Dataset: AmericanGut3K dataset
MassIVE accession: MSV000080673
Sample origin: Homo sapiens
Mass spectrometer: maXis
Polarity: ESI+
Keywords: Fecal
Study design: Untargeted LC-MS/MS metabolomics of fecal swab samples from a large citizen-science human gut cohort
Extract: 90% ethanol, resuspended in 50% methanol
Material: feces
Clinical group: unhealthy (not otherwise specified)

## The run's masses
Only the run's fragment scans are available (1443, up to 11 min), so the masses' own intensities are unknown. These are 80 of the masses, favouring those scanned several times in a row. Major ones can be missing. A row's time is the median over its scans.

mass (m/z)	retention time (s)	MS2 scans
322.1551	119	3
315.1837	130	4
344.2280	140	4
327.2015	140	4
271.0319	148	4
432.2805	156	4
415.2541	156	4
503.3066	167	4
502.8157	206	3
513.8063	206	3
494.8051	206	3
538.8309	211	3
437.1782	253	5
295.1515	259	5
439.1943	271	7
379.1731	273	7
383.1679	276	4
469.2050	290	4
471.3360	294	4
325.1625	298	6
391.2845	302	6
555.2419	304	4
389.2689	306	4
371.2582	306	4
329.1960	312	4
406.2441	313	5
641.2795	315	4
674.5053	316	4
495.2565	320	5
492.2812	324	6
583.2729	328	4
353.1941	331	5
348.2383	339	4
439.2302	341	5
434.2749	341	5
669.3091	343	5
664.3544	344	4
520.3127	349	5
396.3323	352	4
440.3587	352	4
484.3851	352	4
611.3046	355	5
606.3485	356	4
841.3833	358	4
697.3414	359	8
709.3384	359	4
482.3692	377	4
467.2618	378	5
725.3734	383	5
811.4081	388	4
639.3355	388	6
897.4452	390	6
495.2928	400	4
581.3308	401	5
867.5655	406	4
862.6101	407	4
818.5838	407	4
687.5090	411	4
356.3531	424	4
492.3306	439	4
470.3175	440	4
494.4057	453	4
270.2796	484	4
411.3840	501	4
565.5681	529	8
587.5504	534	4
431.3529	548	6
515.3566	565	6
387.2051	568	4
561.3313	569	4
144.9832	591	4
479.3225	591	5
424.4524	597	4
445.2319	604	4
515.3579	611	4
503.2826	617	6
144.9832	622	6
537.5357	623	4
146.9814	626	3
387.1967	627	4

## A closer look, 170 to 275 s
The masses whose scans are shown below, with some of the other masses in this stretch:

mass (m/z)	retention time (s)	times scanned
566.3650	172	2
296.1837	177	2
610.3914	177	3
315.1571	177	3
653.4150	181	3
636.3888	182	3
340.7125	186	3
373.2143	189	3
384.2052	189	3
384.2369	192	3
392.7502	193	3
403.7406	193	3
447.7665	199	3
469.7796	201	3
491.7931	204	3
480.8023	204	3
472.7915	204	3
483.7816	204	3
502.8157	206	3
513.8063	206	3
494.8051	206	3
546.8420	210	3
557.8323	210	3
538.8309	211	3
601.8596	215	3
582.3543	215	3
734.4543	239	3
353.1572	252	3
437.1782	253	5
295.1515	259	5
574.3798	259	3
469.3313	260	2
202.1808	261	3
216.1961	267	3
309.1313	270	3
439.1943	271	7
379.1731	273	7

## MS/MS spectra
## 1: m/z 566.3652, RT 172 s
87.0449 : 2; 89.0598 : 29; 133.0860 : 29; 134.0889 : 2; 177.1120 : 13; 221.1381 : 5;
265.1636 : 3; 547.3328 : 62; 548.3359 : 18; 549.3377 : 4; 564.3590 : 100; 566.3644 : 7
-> Low-mass fragments fit 133.0860 C6H13O3+, 89.0598 C4H9O2+. Possible markers: 133.0860 (polyethylene glycol unit), 89.0598 (polyethylene glycol unit). No confident formula. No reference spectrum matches.

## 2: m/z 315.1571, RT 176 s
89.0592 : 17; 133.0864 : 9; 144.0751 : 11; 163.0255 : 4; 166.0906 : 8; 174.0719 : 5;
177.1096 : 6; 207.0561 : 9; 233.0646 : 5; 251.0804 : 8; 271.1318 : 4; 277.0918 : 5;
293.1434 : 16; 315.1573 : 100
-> Best ion formula, uncertain: C19H23O4+. A better scan would help confirm this.

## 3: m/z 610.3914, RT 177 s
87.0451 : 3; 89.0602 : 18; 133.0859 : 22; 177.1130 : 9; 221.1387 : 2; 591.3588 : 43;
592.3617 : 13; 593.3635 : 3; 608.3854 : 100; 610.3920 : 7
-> Low-mass fragments fit 133.0859 C6H13O3+, 89.0602 C4H9O2+. Possible markers: 133.0859 (polyethylene glycol unit), 89.0602 (polyethylene glycol unit). No confident formula. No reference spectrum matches.

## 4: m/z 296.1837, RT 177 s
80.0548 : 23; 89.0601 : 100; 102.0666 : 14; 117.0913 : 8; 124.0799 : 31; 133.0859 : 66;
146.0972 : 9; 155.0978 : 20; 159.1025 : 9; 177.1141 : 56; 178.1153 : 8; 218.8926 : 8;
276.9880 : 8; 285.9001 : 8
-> Likely formula C16H25NO4 ([M+H]+, ion C16H26NO4+). A better scan would help confirm this. (p = 0.73).
Peak assignments: m/z 117.0913 C6H13O2+

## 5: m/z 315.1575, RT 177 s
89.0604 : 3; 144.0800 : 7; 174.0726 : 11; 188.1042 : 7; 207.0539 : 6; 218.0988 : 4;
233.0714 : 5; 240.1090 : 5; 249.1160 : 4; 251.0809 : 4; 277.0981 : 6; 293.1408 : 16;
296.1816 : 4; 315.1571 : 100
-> Best ion formula, uncertain: C19H23O4+. A better scan would help confirm this.

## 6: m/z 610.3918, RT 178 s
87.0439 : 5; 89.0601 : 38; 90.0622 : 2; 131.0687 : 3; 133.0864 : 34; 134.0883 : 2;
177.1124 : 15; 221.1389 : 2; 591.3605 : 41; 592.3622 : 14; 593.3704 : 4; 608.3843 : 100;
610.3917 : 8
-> Low-mass fragments fit 133.0864 C6H13O3+, 89.0601 C4H9O2+. Possible markers: 133.0864 (polyethylene glycol unit), 89.0601 (polyethylene glycol unit). No confident formula. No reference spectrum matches.

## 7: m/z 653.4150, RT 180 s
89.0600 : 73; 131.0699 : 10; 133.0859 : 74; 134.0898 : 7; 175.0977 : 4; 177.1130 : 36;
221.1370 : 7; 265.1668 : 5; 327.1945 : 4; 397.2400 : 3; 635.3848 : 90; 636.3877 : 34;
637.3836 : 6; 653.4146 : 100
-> Low-mass fragments fit 133.0859 C6H13O3+, 89.0600 C4H9O2+. Possible markers: 133.0859 (polyethylene glycol unit), 89.0600 (polyethylene glycol unit). No confident formula. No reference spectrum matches.

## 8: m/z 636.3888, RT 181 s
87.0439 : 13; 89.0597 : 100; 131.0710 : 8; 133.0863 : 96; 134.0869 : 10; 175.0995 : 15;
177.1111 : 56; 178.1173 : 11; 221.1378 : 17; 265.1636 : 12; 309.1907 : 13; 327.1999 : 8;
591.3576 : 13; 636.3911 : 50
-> Low-mass fragments fit 133.0863 C6H13O3+, 131.0710 C6H11O3+, 89.0597 C4H9O2+, 87.0439 C4H7O2+. Possible markers: 133.0863 (polyethylene glycol unit), 89.0597 (polyethylene glycol unit). No confident formula. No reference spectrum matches.

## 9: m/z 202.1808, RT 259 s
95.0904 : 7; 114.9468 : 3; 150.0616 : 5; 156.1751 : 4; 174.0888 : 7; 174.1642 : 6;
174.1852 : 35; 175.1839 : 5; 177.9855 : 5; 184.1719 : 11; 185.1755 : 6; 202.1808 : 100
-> Ion formula C11H24NO2+; adduct and structure open. A better scan would help confirm this.

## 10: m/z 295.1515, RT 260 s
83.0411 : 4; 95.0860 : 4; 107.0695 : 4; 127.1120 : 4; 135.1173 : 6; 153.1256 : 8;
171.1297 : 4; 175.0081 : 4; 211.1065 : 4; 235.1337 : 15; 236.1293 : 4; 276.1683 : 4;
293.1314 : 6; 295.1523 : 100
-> Best ion formula, uncertain: C14H24NaO5+. (p = 0.52).
Peak assignments: m/z 95.0860 C7H11+; m/z 107.0695 C4H11O3+; m/z 127.1120 C8H15O+; m/z 135.1173 C10H15+; m/z 153.1256 C8H18NaO+; m/z 235.1337 C14H19O3+; m/z 295.1523 C14H24NaO5+ (precursor)
Candidates for C14H24O5 [M+Na]+, with the chance of each: CC(=O)OCC(C)(OC(C)=O)C1CCC(CO)CC1 (in silico): 0.08; CC(=O)OC1CC(C(C)(C)O)C(OC(C)=O)CC1C: 0.07; not listed: 0.85

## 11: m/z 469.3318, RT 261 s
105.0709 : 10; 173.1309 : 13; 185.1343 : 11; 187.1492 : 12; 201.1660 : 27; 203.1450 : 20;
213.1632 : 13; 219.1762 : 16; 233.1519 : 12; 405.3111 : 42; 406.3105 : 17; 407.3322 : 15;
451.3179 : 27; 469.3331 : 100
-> Ion formula C30H45O4+; adduct and structure open. A better scan would help confirm this.

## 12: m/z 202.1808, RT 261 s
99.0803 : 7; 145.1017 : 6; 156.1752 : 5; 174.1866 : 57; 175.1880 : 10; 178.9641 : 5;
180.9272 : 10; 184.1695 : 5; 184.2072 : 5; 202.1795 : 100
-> Ion formula C11H24NO2+; adduct and structure open. A better scan would help confirm this.

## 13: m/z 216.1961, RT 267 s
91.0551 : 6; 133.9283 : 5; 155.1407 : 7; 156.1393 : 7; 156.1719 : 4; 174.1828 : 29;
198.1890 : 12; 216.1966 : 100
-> Best ion formula, uncertain: C12H26NO2+.

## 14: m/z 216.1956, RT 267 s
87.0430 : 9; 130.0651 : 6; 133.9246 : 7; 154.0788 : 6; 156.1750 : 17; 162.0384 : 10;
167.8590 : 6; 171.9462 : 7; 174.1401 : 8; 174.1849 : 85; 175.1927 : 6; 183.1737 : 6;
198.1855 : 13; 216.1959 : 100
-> Likely formula C12H25NO2 ([M+H]+, ion C12H26NO2+). A better scan would help confirm this. (p = 0.92).
Peak assignments: m/z 87.0430 C4H7O2+; m/z 156.1750 C10H22N+ (loss of C2H4O2); m/z 174.1849 C10H24NO+ (loss of C2H2O); m/z 198.1855 C12H24NO+ (loss of H2O); m/z 216.1959 C12H26NO2+ (precursor)
Candidates for C12H25NO2 [M+H]+, with the chance of each: CC(=O)NCCCCCCCCCCO (in silico): 0.13; CCCCCCCCN(CCO)C(C)=O (in silico): 0.04; not listed: 0.83

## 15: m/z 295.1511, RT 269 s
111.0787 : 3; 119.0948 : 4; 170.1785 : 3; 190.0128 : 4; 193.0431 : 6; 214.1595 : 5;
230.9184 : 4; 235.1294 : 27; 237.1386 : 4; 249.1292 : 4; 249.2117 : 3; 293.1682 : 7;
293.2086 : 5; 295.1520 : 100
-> Best ion formula, uncertain: C14H24NaO5+. A better scan would help confirm this.

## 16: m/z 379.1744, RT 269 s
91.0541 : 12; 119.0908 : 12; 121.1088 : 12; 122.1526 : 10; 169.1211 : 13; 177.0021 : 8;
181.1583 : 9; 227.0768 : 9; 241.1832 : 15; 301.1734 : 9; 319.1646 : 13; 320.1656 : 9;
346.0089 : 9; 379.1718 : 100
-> Best ion formula, uncertain: C18H28NaO7+. A better scan would help confirm this.

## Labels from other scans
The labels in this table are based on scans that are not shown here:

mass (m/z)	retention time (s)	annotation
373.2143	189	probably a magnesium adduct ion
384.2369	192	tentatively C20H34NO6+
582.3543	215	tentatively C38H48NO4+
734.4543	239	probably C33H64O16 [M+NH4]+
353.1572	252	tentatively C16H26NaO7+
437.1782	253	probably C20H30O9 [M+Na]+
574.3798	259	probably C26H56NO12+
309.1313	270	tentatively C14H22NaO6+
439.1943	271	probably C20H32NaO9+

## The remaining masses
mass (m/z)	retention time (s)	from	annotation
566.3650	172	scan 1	unknown
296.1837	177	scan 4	probably C16H25NO4 [M+H]+
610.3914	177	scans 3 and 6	unknown
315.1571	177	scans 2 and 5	tentatively C19H23O4+
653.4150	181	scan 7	unknown
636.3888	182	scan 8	unknown
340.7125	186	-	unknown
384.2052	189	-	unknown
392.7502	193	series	likely an ethoxylated polymer, one of a series 44.026 Da apart in neutral mass
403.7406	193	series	likely an ethoxylated polymer, one of a series 44.026 Da apart in neutral mass
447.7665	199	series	likely an ethoxylated polymer, one of a series 44.026 Da apart in neutral mass
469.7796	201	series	likely an ethoxylated polymer, one of a series 44.026 Da apart in neutral mass
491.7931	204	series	likely an ethoxylated polymer, one of a series 44.026 Da apart in neutral mass
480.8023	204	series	likely an ethoxylated polymer, one of a series 44.026 Da apart in neutral mass
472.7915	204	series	likely an ethoxylated polymer, one of a series 44.026 Da apart in neutral mass
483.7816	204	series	likely an ethoxylated polymer, one of a series 44.026 Da apart in neutral mass
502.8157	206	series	likely an ethoxylated polymer, one of a series 44.026 Da apart in neutral mass
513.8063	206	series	likely an ethoxylated polymer, one of a series 44.026 Da apart in neutral mass
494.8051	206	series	likely an ethoxylated polymer, one of a series 44.026 Da apart in neutral mass
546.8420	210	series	likely an ethoxylated polymer, one of a series 44.026 Da apart in neutral mass
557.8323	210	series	likely an ethoxylated polymer, one of a series 44.026 Da apart in neutral mass
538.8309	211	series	likely an ethoxylated polymer, one of a series 44.026 Da apart in neutral mass
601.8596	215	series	likely an ethoxylated polymer, one of a series 44.026 Da apart in neutral mass
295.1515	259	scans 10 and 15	tentatively C14H24NaO5+
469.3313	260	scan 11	probably C30H45O4+
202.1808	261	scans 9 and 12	probably C11H24NO2+
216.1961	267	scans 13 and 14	probably C12H25NO2 [M+H]+
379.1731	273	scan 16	tentatively C18H28NaO7+